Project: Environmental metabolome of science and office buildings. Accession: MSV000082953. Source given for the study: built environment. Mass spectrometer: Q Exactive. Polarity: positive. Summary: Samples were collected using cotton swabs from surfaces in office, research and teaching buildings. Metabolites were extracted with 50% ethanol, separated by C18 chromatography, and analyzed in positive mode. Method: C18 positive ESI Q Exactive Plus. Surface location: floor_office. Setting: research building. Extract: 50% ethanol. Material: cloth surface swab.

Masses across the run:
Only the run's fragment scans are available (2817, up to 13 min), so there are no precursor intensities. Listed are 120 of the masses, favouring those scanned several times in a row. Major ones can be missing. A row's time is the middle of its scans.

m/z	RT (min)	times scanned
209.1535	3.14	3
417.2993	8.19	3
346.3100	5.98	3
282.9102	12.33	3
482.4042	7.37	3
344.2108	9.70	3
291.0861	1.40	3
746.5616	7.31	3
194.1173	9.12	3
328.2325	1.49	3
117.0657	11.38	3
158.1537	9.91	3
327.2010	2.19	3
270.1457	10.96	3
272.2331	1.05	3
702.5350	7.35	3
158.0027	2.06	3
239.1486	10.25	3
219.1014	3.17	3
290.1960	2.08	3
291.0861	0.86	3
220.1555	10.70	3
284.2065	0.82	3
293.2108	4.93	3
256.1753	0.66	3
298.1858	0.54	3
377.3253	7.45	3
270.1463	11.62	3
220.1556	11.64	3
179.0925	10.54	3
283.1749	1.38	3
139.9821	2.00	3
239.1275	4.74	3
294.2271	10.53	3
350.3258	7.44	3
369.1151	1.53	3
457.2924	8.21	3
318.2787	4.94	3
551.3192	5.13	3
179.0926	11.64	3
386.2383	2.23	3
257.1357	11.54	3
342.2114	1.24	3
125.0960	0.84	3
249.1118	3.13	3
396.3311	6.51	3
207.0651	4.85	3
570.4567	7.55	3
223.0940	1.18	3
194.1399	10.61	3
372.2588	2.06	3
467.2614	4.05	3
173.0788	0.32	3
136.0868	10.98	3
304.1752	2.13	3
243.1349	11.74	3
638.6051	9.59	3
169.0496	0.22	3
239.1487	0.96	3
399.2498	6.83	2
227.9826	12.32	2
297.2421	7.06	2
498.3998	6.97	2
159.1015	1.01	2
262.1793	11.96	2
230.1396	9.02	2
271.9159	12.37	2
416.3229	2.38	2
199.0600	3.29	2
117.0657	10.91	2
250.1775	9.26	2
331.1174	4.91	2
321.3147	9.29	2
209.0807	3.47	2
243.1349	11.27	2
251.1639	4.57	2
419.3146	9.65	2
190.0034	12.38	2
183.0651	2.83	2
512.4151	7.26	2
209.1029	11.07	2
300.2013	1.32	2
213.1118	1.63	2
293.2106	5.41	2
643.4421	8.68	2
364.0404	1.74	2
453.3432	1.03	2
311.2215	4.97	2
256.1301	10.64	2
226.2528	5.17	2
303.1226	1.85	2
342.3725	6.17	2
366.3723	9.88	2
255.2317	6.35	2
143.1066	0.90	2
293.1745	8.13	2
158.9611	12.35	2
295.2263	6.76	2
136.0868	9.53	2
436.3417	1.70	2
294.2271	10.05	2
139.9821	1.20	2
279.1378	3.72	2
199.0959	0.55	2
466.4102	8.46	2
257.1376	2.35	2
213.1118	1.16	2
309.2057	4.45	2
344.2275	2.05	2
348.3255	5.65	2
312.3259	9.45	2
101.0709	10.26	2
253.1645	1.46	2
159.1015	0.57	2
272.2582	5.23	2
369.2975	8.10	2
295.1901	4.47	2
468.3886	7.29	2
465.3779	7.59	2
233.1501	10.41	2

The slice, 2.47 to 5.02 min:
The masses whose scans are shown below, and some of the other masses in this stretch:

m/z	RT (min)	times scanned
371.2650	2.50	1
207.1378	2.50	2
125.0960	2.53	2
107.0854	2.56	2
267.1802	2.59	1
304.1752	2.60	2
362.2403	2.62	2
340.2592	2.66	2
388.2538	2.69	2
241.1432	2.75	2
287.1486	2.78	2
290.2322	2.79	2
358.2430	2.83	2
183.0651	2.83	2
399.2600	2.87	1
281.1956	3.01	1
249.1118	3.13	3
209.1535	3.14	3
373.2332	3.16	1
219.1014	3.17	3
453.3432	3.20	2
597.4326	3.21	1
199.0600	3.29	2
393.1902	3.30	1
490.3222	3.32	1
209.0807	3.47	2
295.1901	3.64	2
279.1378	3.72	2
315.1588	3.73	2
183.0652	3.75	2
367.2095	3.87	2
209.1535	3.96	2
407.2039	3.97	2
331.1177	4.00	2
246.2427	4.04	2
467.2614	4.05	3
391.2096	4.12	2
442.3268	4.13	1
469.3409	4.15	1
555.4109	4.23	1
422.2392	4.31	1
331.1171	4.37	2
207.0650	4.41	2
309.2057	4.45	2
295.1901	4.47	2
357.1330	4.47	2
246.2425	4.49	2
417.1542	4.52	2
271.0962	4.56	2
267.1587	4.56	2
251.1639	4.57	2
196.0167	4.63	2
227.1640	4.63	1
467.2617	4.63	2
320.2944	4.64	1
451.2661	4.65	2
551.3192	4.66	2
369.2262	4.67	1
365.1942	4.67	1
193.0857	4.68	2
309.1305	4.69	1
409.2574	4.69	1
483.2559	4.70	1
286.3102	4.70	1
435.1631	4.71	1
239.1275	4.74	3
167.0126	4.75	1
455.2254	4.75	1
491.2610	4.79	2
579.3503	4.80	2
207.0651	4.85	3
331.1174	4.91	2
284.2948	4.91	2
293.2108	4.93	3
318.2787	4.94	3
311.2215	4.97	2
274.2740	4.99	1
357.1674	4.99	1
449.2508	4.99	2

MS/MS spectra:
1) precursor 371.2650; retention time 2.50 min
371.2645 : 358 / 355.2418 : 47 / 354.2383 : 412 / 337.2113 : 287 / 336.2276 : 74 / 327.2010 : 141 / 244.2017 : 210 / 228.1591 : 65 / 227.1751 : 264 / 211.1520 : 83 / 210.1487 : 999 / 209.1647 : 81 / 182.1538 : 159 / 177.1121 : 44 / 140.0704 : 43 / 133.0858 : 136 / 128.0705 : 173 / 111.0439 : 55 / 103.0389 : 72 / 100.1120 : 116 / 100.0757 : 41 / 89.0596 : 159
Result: The ion is C18H35N4O4+. Estimated probability 1.00.
Peak assignments:
- 100.0757: C5H10NO+
- 100.1120: C6H14N+
- 103.0389: C4H7O3+
- 111.0439: C6H7O2+
- 128.0705: C6H10NO2+
- 140.0704: C7H10NO2+
- 182.1538: C11H20NO+
- 209.1647: C12H21N2O+
- 210.1487: C12H20NO2+
- 227.1751: C12H23N2O2+
- 228.1591: C12H22NO3+
- 244.2017: C12H26N3O2+
- 336.2276: C18H30N3O3+ (H2O + NH3 lost)
- 354.2383: C18H32N3O4+ (NH3 lost)
- 371.2645: C18H35N4O4+ (precursor)

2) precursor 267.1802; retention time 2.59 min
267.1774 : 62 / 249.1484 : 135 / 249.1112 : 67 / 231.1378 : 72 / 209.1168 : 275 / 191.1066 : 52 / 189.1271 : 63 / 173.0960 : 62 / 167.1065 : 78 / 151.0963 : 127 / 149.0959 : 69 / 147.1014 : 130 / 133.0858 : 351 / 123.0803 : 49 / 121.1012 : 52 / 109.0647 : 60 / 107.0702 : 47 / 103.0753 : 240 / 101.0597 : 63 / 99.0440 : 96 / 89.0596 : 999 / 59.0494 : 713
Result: C12H27O6+; most likely C12H26O6 as [M+H]+. No structure assigned. Estimated probability 0.99. Class: Organooxygen compounds.
Peak assignments:
- 59.0494: C3H7O+
- 89.0596: C4H9O2+
- 99.0440: C5H7O2+
- 101.0597: C5H9O2+
- 103.0753: C5H11O2+
- 107.0702: C4H11O3+
- 109.0647: C7H9O+
- 121.1012: C9H13+
- 123.0803: C8H11O+
- 133.0858: C6H13O3+
- 147.1014: C7H15O3+
- 149.0959: C10H13O+
- 151.0963: C6H15O4+
- 167.1065: C10H15O2+
- 267.1774: C12H27O6+ (precursor)

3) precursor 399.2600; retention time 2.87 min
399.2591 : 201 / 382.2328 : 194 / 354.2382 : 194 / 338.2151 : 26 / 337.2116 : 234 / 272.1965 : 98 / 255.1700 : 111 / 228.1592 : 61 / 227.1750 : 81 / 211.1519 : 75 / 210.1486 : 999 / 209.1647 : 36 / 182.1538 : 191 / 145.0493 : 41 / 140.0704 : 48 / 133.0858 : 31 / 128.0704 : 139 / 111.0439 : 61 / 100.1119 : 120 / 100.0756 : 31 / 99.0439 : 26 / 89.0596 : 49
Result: C19H35N4O5+; most likely C19H34N4O5 as [M+H]+. No structure assigned. Estimated probability 0.88.
Peak assignments:
- 100.1119: C6H14N+
- 111.0439: C6H7O2+
- 128.0704: C6H10NO2+
- 140.0704: C7H10NO2+
- 145.0493: C6H9O4+
- 182.1538: C11H20NO+
- 210.1486: C12H20NO2+
- 227.1750: C12H23N2O2+
- 228.1592: C12H22NO3+
- 255.1700: C13H23N2O3+
- 272.1965: C13H26N3O3+
- 337.2116: C18H29N2O4+ (CH6N2O lost)
- 354.2382: C18H32N3O4+ (CH3NO lost)
- 382.2328: C19H32N3O5+ (NH3 lost)
- 399.2591: C19H35N4O5+ (precursor)

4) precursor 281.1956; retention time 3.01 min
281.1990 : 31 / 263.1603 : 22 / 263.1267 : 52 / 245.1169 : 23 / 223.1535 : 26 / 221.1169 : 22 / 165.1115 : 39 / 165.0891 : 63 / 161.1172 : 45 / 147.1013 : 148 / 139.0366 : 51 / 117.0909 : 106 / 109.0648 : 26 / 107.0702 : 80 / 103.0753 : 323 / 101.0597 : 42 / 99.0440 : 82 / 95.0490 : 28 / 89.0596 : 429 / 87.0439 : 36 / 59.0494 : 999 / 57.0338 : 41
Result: C13H29O6+; most likely C13H28O6 as [M+H]+. No structure assigned. Estimated probability 0.96. Class: Organooxygen compounds.
Peak assignments:
- 57.0338: C3H5O+
- 59.0494: C3H7O+
- 89.0596: C4H9O2+
- 99.0440: C5H7O2+
- 101.0597: C5H9O2+
- 103.0753: C5H11O2+
- 107.0702: C4H11O3+
- 117.0909: C6H13O2+
- 147.1013: C7H15O3+
- 161.1172: C8H17O3+

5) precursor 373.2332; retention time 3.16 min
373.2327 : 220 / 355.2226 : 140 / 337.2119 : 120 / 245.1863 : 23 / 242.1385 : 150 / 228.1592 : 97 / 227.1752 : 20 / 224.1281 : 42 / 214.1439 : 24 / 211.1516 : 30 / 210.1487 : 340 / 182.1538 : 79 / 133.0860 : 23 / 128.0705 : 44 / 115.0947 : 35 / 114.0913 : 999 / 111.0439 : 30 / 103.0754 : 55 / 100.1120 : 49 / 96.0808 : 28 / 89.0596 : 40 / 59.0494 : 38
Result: C18H33N2O6+; most likely C18H32N2O6 as [M+H]+. No structure assigned. Estimated probability 0.98. Class: Carboxylic acids and derivatives.
Peak assignments:
- 89.0596: C4H9O2+
- 100.1120: C6H14N+
- 103.0754: C5H11O2+
- 114.0913: C6H12NO+
- 128.0705: C6H10NO2+
- 182.1538: C11H20NO+
- 210.1487: C12H20NO2+
- 224.1281: C12H18NO3+
- 228.1592: C12H22NO3+
- 242.1385: C12H20NO4+
- 337.2119: C18H29N2O4+ (2 H2O lost)
- 355.2226: C18H31N2O5+ (H2O lost)
- 373.2327: C18H33N2O6+ (precursor)
Chance of each structure for C18H32N2O6 [M+H]+:
- 0.18 O=C(O)CCCCCNC(=O)CCCCC(=O)NCCCCCC(=O)O
- 0.15 O=C(O)CCCCCNC(=O)CCCCCNC(=O)CCCCC(=O)O (in silico)
- 0.67 not listed

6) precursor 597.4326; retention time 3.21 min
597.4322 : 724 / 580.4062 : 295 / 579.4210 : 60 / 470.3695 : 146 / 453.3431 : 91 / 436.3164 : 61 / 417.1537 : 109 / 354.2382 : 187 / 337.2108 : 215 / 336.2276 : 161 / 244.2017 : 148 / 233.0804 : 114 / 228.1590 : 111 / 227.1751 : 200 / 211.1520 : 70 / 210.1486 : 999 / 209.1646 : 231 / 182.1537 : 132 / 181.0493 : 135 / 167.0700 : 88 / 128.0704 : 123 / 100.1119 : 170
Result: C30H57N6O6+; most likely C30H56N6O6 as [M+H]+. No structure assigned. Estimated probability 0.93. Class: Fatty Acyls.
Peak assignments:
- 100.1119: C6H14N+
- 128.0704: C6H10NO2+
- 167.0700: C9H11O3+
- 181.0493: C9H9O4+
- 182.1537: C11H20NO+
- 209.1646: C12H21N2O+
- 210.1486: C12H20NO2+
- 227.1751: C12H23N2O2+
- 228.1590: C12H22NO3+
- 233.0804: C13H13O4+
- 244.2017: C12H26N3O2+
- 336.2276: C18H30N3O3+
- 337.2108: C16H27N5O3+•
- 354.2382: C18H32N3O4+
- 436.3164: C24H42N3O4+
- 453.3431: C24H45N4O4+
- 470.3695: C24H48N5O4+
- 579.4210: C30H55N6O5+ (H2O lost)
- 580.4062: C30H54N5O6+ (NH3 lost)
- 597.4322: C30H57N6O6+ (precursor)
Chance of each structure for C30H56N6O6 [M+H]+:
- 0.14 NC(=O)CCCCC(=O)NCCCCCCNC(=O)CCCCC(=O)NCCCCCCNC(=O)CCCCC(N)=O (in silico)
- 0.86 not listed

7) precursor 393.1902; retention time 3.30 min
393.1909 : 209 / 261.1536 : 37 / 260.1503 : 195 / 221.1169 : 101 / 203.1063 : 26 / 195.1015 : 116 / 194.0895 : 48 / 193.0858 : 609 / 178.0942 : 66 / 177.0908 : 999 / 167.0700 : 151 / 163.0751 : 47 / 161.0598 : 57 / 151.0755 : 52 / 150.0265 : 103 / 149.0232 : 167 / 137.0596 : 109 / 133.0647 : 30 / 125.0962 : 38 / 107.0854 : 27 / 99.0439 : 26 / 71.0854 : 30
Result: C21H29O7+; most likely C21H28O7 as [M+H]+. No structure assigned. Estimated probability 0.73.
Peak assignments:
- 137.0596: C8H9O2+
- 149.0232: C8H5O3+
- 151.0755: C9H11O2+
- 161.0598: C10H9O2+
- 163.0751: C10H11O2+
- 167.0700: C9H11O3+
- 177.0908: C11H13O2+
- 193.0858: C11H13O3+
- 195.1015: C11H15O3+
- 221.1169: C13H17O3+
- 393.1909: C21H29O7+ (precursor)

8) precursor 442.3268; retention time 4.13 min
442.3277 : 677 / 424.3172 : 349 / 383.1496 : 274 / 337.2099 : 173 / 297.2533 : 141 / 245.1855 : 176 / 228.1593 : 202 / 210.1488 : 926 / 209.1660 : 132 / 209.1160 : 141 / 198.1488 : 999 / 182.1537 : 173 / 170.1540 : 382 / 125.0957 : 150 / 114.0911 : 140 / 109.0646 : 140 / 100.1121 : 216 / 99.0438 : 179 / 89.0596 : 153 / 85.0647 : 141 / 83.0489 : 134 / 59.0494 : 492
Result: Best formula C23H43N3O5 as [M+H]+; not identified further.
Peak assignments:
- 59.0494: C3H7O+
- 83.0489: C5H7O+
- 85.0647: C5H9O+
- 99.0438: C5H7O2+
- 100.1121: C6H14N+
- 109.0646: C7H9O+
- 114.0911: C6H12NO+
- 125.0957: C8H13O+
- 170.1540: C10H20NO+
- 182.1537: C11H20NO+
- 198.1488: C11H20NO2+
- 209.1160: C10H15N3O2+•
- 210.1488: C12H20NO2+
- 228.1593: C12H22NO3+
- 245.1855: C12H25N2O3+
- 297.2533: C17H33N2O2+
- 424.3172: C23H42N3O4+ (H2O lost)
- 442.3277: C23H44N3O5+ (precursor)

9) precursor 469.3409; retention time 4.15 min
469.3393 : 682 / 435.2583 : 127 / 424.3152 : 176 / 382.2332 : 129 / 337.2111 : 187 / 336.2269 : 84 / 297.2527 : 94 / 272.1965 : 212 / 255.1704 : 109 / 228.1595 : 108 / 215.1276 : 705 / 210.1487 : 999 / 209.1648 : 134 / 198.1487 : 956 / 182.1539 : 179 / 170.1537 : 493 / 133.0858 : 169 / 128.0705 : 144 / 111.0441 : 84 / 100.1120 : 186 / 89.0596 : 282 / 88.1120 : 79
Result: Low-mass fragments fit 170.1537 C10H20NO+, 133.0858 C6H13O3+, 128.0705 C6H10NO2+, 111.0441 C6H7O2+, 100.1120 C6H14N+, 89.0596 C4H9O2+, 88.1120 C5H14N+. No confident formula. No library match.

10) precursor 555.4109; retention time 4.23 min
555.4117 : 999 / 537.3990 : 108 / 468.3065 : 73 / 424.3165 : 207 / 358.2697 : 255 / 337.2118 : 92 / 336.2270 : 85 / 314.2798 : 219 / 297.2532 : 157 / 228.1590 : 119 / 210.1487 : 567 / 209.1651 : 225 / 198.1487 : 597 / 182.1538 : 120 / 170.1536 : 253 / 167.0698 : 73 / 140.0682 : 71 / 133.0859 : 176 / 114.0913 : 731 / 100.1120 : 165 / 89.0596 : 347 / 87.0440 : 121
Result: C29H55N4O6+; most likely C29H54N4O6 as [M+H]+. No structure assigned. Estimated probability 0.96. Class: Fatty Acyls.
Peak assignments:
- 87.0440: C4H7O2+
- 100.1120: C6H14N+
- 114.0913: C6H12NO+
- 167.0698: C9H11O3+
- 170.1536: C10H20NO+
- 182.1538: C11H20NO+
- 198.1487: C11H20NO2+
- 209.1651: C12H21N2O+
- 210.1487: C12H20NO2+
- 228.1590: C12H22NO3+
- 297.2532: C17H33N2O2+
- 314.2798: C17H36N3O2+
- 336.2270: C18H30N3O3+
- 337.2118: C18H29N2O4+
- 358.2697: C18H36N3O4+
- 424.3165: C23H42N3O4+
- 468.3065: C24H42N3O6+ (C5H13N lost)
- 537.3990: C29H53N4O5+ (H2O lost)
- 555.4117: C29H55N4O6+ (precursor)

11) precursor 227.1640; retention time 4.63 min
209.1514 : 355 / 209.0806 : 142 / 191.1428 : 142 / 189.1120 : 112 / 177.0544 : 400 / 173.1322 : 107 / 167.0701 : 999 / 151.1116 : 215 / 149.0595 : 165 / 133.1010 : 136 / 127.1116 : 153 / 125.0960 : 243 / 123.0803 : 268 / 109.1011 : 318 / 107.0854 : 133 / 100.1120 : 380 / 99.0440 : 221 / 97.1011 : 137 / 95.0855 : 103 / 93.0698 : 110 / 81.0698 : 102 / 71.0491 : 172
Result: C13H23O3+; most likely C13H22O3 as [M+H]+. No structure assigned. Estimated probability 0.94.
Peak assignments:
- 71.0491: C4H7O+
- 81.0698: C6H9+
- 93.0698: C7H9+
- 95.0855: C7H11+
- 97.1011: C7H13+
- 99.0440: C5H7O2+
- 107.0854: C8H11+
- 109.1011: C8H13+
- 123.0803: C8H11O+
- 125.0960: C8H13O+
- 127.1116: C8H15O+
- 133.1010: C10H13+
- 151.1116: C10H15O+ (C3H8O2 lost)
- 173.1322: C13H17+ (3 H2O lost)
- 191.1428: C13H19O+ (2 H2O lost)

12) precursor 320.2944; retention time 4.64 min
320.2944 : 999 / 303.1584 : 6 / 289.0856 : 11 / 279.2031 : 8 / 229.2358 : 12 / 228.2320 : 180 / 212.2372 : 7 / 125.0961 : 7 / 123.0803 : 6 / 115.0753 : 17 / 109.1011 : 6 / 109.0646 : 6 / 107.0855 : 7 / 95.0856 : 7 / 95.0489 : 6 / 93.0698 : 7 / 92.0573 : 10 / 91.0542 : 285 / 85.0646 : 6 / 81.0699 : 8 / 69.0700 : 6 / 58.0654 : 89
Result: C21H38NO+; most likely C21H38NO as [M]+. No structure assigned. Estimated probability 0.93.
Peak assignments:
- 58.0654: C3H8N+
- 91.0542: C7H7+
- 228.2320: C14H30NO+ (C7H8 lost)
- 320.2944: C21H38NO+ (precursor)

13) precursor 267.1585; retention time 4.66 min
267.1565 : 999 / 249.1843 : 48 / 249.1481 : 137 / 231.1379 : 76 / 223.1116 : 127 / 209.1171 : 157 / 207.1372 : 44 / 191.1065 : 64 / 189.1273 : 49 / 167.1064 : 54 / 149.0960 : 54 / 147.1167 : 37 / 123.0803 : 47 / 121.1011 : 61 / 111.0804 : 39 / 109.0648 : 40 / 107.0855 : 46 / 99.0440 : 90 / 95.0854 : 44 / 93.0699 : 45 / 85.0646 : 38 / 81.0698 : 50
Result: Neutral losses: H2O to 249.1481, 2 H2O to 231.1379, C2H4O2 to 207.1372, C6H10O4 to 121.1011. Low-mass fragments fit 149.0960 C10H13O+, 147.1167 C11H15+, 123.0803 C8H11O+, 121.1011 C9H13+, 111.0804 C7H11O+, 109.0648 C7H9O+, 107.0855 C8H11+, 99.0440 C5H7O2+, 95.0854 C7H11+, 93.0699 C7H9+, 85.0646 C5H9O+, 81.0698 C6H9+. No confident formula. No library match.

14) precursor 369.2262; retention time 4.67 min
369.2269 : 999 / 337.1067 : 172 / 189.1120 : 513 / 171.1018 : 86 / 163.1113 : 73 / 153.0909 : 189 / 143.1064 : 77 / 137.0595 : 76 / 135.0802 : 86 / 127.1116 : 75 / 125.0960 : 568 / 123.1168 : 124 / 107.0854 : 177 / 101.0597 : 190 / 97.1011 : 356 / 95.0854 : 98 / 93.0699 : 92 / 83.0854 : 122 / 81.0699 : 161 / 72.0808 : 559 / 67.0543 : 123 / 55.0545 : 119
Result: Tentative composition C20H33O6+. This ion alone may not settle the call. Estimated probability 0.83.
Peak assignments:
- 55.0545: C4H7+
- 67.0543: C5H7+
- 81.0699: C6H9+
- 83.0854: C6H11+
- 93.0699: C7H9+
- 95.0854: C7H11+
- 97.1011: C7H13+
- 101.0597: C5H9O2+
- 107.0854: C8H11+
- 123.1168: C9H15+
- 125.0960: C8H13O+
- 127.1116: C8H15O+
- 135.0802: C9H11O+
- 137.0595: C8H9O2+
- 143.1064: C8H15O2+
- 153.0909: C9H13O2+
- 163.1113: C11H15O+
- 171.1018: C9H15O3+
- 189.1120: C9H17O4+
- 369.2269: C20H33O6+ (precursor)

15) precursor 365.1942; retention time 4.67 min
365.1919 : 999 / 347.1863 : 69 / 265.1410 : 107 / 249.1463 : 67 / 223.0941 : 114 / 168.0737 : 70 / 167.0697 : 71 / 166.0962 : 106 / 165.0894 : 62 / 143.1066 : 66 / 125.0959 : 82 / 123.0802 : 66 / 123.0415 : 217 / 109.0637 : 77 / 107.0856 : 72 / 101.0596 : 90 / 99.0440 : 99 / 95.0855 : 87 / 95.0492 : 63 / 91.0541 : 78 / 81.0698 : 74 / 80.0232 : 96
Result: Tentative composition C18H30NaO6+. A better scan would help confirm this. Estimated probability 0.79.
Peak assignments:
- 81.0698: C6H9+
- 91.0541: C7H7+
- 95.0492: C6H7O+
- 95.0855: C7H11+
- 99.0440: C5H7O2+
- 101.0596: C5H9O2+
- 107.0856: C8H11+
- 123.0415: C5H8NaO2+
- 123.0802: C8H11O+
- 125.0959: C8H13O+
- 143.1066: C8H15O2+
- 167.0697: C9H11O3+
- 223.0941: C10H16NaO4+
- 249.1463: C13H22NaO3+
- 265.1410: C13H22NaO4+
- 365.1919: C18H30NaO6+ (precursor)

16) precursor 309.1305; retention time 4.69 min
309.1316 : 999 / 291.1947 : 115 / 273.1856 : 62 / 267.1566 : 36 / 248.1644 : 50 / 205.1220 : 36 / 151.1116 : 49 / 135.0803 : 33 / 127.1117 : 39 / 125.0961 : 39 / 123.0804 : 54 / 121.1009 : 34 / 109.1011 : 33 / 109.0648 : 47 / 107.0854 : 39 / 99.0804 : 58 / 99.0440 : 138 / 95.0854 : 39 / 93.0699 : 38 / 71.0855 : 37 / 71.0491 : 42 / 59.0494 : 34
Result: [M+Na]+ of C14H22O6; best candidate, uncertain: C=C(C)C(=O)OCCOCCOCCOC(=O)C(=C)C. This ion alone may not settle the call. Estimated probability 0.61.
Peak assignments:
- 59.0494: C3H7O+
- 71.0491: C4H7O+
- 71.0855: C5H11+
- 93.0699: C7H9+
- 95.0854: C7H11+
- 99.0440: C5H7O2+
- 99.0804: C6H11O+
- 107.0854: C8H11+
- 109.0648: C7H9O+
- 109.1011: C8H13+
- 121.1009: C9H13+
- 123.0804: C8H11O+
- 125.0961: C8H13O+
- 127.1117: C8H15O+
- 135.0803: C9H11O+
- 151.1116: C10H15O+
- 205.1220: C13H17O2+
- 309.1316: C14H22NaO6+ (precursor)

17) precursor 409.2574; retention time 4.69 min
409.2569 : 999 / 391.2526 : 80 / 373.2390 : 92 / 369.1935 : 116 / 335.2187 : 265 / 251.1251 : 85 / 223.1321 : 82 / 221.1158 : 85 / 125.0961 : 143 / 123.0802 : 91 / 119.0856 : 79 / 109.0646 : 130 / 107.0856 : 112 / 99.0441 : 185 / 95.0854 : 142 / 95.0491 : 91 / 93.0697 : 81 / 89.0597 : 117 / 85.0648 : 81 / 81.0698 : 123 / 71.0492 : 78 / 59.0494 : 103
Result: Low-mass fragments fit 125.0961 C8H13O+, 123.0802 C8H11O+, 119.0856 C9H11+, 109.0646 C7H9O+, 107.0856 C8H11+, 99.0441 C5H7O2+, 95.0854 C7H11+, 95.0491 C6H7O+, 93.0697 C7H9+, 89.0597 C4H9O2+, 85.0648 C5H9O+, 81.0698 C6H9+, 71.0492 C4H7O+, 59.0494 C3H7O+. No confident formula. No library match.

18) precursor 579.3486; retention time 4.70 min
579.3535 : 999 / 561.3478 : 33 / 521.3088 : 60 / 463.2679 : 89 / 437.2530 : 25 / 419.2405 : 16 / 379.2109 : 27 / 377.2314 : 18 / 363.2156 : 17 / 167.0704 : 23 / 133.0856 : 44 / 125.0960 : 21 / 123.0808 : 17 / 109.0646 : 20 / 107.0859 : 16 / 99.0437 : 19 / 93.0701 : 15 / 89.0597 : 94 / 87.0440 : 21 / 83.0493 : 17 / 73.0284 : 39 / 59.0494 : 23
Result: Low-mass fragments fit 167.0704 C9H11O3+, 133.0856 C6H13O3+, 125.0960 C8H13O+, 109.0646 C7H9O+, 107.0859 C8H11+, 99.0437 C5H7O2+, 93.0701 C7H9+, 89.0597 C4H9O2+, 87.0440 C4H7O2+, 83.0493 C5H7O+, 73.0284 C3H5O2+, 59.0494 C3H7O+. No confident formula. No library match.

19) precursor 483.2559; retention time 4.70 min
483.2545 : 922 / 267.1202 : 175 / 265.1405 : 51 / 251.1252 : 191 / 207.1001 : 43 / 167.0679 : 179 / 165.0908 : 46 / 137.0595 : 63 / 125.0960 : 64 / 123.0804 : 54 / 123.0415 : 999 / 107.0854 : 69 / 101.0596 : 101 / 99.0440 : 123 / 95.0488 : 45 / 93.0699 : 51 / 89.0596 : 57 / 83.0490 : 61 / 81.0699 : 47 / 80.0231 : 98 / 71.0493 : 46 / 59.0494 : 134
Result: Tentative composition C23H40NaO9+. Estimated probability 0.59.
Peak assignments:
- 59.0494: C3H7O+
- 71.0493: C4H7O+
- 81.0699: C6H9+
- 83.0490: C5H7O+
- 89.0596: C4H9O2+
- 93.0699: C7H9+
- 95.0488: C6H7O+
- 99.0440: C5H7O2+
- 101.0596: C5H9O2+
- 107.0854: C8H11+
- 123.0415: C5H8NaO2+
- 123.0804: C8H11O+
- 125.0960: C8H13O+
- 137.0595: C8H9O2+
- 165.0908: C10H13O2+
- 167.0679: C7H12NaO3+
- 251.1252: C12H20NaO4+
- 265.1405: C13H22NaO4+
- 267.1202: C12H20NaO5+
- 483.2545: C23H40NaO9+ (precursor)

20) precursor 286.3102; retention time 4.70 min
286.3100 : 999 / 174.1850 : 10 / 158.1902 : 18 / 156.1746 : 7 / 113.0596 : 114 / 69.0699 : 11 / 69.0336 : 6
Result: C18H40NO+; most likely C18H40NO as [M]+. No structure assigned.

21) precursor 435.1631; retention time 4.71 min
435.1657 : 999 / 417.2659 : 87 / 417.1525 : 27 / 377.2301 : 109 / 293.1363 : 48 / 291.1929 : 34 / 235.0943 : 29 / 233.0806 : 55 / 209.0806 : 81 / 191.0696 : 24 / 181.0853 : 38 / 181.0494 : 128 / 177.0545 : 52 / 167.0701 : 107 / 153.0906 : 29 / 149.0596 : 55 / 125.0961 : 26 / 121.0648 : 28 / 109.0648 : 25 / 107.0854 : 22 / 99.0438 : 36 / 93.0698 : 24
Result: Neutral losses: H2O to 417.1525. Low-mass fragments fit 167.0701 C9H11O3+, 125.0961 C8H13O+, 121.0648 C8H9O+, 109.0648 C7H9O+, 107.0854 C8H11+, 99.0438 C5H7O2+, 93.0698 C7H9+. No confident formula. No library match.

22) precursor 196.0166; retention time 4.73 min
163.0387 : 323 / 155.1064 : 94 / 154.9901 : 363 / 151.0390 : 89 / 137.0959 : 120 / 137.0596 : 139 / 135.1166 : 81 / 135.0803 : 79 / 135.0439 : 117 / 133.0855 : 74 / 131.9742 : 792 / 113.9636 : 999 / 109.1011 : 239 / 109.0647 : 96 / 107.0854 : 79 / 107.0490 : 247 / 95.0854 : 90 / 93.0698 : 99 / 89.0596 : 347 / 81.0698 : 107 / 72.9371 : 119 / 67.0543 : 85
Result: Likely iron adduct ion: FeC6H10N3O+. Estimated probability 0.60.

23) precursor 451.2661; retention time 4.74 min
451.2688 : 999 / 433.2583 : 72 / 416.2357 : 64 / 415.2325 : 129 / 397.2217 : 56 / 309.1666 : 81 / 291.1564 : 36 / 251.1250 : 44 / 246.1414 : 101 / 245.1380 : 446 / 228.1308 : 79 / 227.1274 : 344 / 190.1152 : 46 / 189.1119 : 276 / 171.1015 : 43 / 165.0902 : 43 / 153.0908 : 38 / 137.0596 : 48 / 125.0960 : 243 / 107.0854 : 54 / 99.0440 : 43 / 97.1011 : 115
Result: Tentative composition C23H40NaO7+. This spectrum alone may not be enough to confirm it. Estimated probability 0.69.
Peak assignments:
- 97.1011: C7H13+
- 99.0440: C5H7O2+
- 107.0854: C8H11+
- 125.0960: C8H13O+
- 137.0596: C8H9O2+
- 153.0908: C9H13O2+
- 165.0902: C10H13O2+
- 171.1015: C9H15O3+
- 189.1119: C9H17O4+
- 227.1274: C12H19O4+
- 245.1380: C12H21O5+
- 251.1250: C12H20NaO4+
- 291.1564: C15H24NaO4+
- 309.1666: C15H26NaO5+
- 451.2688: C23H40NaO7+ (precursor)

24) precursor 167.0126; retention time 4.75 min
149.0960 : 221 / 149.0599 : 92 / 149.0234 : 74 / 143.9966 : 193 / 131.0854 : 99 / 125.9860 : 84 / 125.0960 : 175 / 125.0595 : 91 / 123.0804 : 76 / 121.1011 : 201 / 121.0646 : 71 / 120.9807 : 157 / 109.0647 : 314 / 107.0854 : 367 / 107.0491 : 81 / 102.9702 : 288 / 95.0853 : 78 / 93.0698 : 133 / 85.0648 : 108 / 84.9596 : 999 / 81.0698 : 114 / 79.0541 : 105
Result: Reads as inorganic or metal-containing ion. A better scan would help confirm this. Estimated probability 0.78.

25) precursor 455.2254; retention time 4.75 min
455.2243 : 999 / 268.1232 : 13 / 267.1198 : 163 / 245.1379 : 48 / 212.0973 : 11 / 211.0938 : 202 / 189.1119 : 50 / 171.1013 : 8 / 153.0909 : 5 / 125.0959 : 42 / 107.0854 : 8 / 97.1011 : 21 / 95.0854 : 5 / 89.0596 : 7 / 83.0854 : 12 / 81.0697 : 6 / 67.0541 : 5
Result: Tentative composition C21H36NaO9+.
Peak assignments:
- 83.0854: C6H11+
- 97.1011: C7H13+
- 125.0959: C8H13O+
- 171.1013: C9H15O3+
- 189.1119: C9H17O4+
- 211.0938: C9H16NaO4+
- 245.1379: C12H21O5+
- 267.1198: C12H20NaO5+
- 455.2243: C21H36NaO9+ (precursor)

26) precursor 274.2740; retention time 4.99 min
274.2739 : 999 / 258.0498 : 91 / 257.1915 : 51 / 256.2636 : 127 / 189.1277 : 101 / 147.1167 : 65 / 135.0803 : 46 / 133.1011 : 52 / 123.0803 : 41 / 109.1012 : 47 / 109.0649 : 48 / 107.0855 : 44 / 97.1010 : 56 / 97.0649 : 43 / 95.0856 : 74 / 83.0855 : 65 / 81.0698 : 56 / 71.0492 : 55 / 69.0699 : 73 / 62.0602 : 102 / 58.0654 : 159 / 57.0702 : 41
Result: Tentative composition C16H36NO2+. Estimated probability 0.83.
Peak assignments:
- 57.0702: C4H9+
- 58.0654: C3H8N+
- 62.0602: C2H8NO+
- 69.0699: C5H9+
- 71.0492: C4H7O+
- 81.0698: C6H9+
- 83.0855: C6H11+
- 95.0856: C7H11+
- 97.0649: C6H9O+
- 97.1010: C7H13+
- 107.0855: C8H11+
- 109.1012: C8H13+
- 256.2636: C16H34NO+ (H2O lost)
- 274.2739: C16H36NO2+ (precursor)

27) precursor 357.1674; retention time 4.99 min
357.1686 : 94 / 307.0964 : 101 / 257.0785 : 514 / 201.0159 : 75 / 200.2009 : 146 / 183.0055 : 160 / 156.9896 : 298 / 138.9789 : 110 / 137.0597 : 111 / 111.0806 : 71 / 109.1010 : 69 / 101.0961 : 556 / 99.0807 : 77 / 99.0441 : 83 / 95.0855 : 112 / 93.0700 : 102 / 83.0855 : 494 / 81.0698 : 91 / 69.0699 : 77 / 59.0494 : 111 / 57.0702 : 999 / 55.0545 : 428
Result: C14H30O8P+; most likely C14H29O8P as [M+H]+. No structure assigned. Estimated probability 0.87.
Peak assignments:
- 55.0545: C4H7+
- 57.0702: C4H9+
- 59.0494: C3H7O+
- 69.0699: C5H9+
- 81.0698: C6H9+
- 83.0855: C6H11+
- 93.0700: C7H9+
- 95.0855: C7H11+
- 99.0441: C5H7O2+
- 99.0807: C6H11O+
- 101.0961: C6H13O+
- 109.1010: C8H13+
- 111.0806: C7H11O+
- 137.0597: C8H9O2+
- 138.9789: C2H4O5P+
- 156.9896: C2H6O6P+
- 183.0055: C4H8O6P+
- 201.0159: C4H10O7P+
- 257.0785: C8H18O7P+
- 357.1686: C14H30O8P+ (precursor)
Chance of each structure for C14H29O8P [M+H]+:
- 0.15 CCCCOCCOP(=O)(OCCOCCCC)OCC(=O)O (in silico)
- 0.85 not listed

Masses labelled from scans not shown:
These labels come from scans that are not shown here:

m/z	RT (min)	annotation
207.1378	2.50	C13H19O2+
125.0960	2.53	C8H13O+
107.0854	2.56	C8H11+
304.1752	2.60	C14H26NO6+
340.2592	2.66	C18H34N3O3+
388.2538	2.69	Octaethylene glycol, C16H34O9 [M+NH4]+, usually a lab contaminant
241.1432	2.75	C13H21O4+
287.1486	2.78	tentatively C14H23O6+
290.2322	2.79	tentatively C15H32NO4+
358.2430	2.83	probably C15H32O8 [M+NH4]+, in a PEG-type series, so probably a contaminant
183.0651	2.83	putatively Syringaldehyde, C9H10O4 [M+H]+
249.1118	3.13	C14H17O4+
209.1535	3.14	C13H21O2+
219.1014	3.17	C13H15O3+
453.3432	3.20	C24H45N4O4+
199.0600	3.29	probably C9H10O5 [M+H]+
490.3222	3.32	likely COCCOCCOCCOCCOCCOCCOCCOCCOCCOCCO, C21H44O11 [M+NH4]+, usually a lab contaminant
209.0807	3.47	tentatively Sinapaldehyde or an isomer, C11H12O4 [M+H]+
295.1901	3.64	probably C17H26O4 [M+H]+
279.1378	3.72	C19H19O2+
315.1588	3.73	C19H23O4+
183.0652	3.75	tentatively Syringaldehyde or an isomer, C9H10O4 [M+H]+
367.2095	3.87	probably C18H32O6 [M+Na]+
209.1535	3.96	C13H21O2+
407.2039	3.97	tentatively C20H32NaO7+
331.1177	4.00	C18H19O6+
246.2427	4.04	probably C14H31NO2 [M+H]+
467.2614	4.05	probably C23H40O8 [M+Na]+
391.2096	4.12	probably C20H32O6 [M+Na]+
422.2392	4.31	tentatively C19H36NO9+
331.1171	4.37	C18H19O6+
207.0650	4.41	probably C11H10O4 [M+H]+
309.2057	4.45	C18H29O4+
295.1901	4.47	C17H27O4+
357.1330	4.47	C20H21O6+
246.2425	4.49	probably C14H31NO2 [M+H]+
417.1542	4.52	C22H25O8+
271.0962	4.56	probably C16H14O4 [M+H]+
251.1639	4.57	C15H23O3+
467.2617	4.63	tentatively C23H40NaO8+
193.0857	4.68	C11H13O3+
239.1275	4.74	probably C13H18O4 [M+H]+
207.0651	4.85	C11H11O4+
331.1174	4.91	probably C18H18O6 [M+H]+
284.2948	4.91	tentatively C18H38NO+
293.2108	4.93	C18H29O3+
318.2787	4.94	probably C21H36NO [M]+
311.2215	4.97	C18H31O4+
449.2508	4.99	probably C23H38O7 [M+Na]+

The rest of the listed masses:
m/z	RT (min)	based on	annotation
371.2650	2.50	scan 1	C18H35N4O4+
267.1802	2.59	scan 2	probably C12H26O6 [M+H]+
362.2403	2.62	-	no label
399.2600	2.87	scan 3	probably C19H34N4O5 [M+H]+
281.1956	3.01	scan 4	probably C13H28O6 [M+H]+
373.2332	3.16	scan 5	probably C18H32N2O6 [M+H]+
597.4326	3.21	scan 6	probably C30H56N6O6 [M+H]+
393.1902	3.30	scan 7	probably C21H28O7 [M+H]+
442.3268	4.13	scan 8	probably C23H43N3O5 [M+H]+
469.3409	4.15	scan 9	no label
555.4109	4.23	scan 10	probably C29H54N4O6 [M+H]+
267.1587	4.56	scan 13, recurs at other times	no label (perhaps background, or a peak's tail)
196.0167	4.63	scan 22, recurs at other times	probably an iron adduct ion (perhaps background, or a peak's tail)
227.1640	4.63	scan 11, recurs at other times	probably C13H22O3 [M+H]+ (perhaps background, or a peak's tail)
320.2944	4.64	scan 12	probably C21H38NO [M]+
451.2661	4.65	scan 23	tentatively C23H40NaO7+
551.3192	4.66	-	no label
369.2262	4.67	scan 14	tentatively C20H33O6+
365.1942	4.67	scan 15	tentatively C18H30NaO6+
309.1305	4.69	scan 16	tentatively C=C(C)C(=O)OCCOCCOCCOC(=O)C(=C)C, C14H22O6 [M+Na]+, usually a lab contaminant
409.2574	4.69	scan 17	no label
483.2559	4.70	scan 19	tentatively C23H40NaO9+
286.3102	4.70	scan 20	probably C18H40NO [M]+
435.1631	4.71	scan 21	no label
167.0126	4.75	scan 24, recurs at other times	probably an inorganic or metal-containing ion (perhaps background, or a peak's tail)
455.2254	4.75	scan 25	tentatively C21H36NaO9+
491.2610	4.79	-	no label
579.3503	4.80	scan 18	no label
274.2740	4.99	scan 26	tentatively C16H36NO2+
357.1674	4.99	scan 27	probably C14H29O8P [M+H]+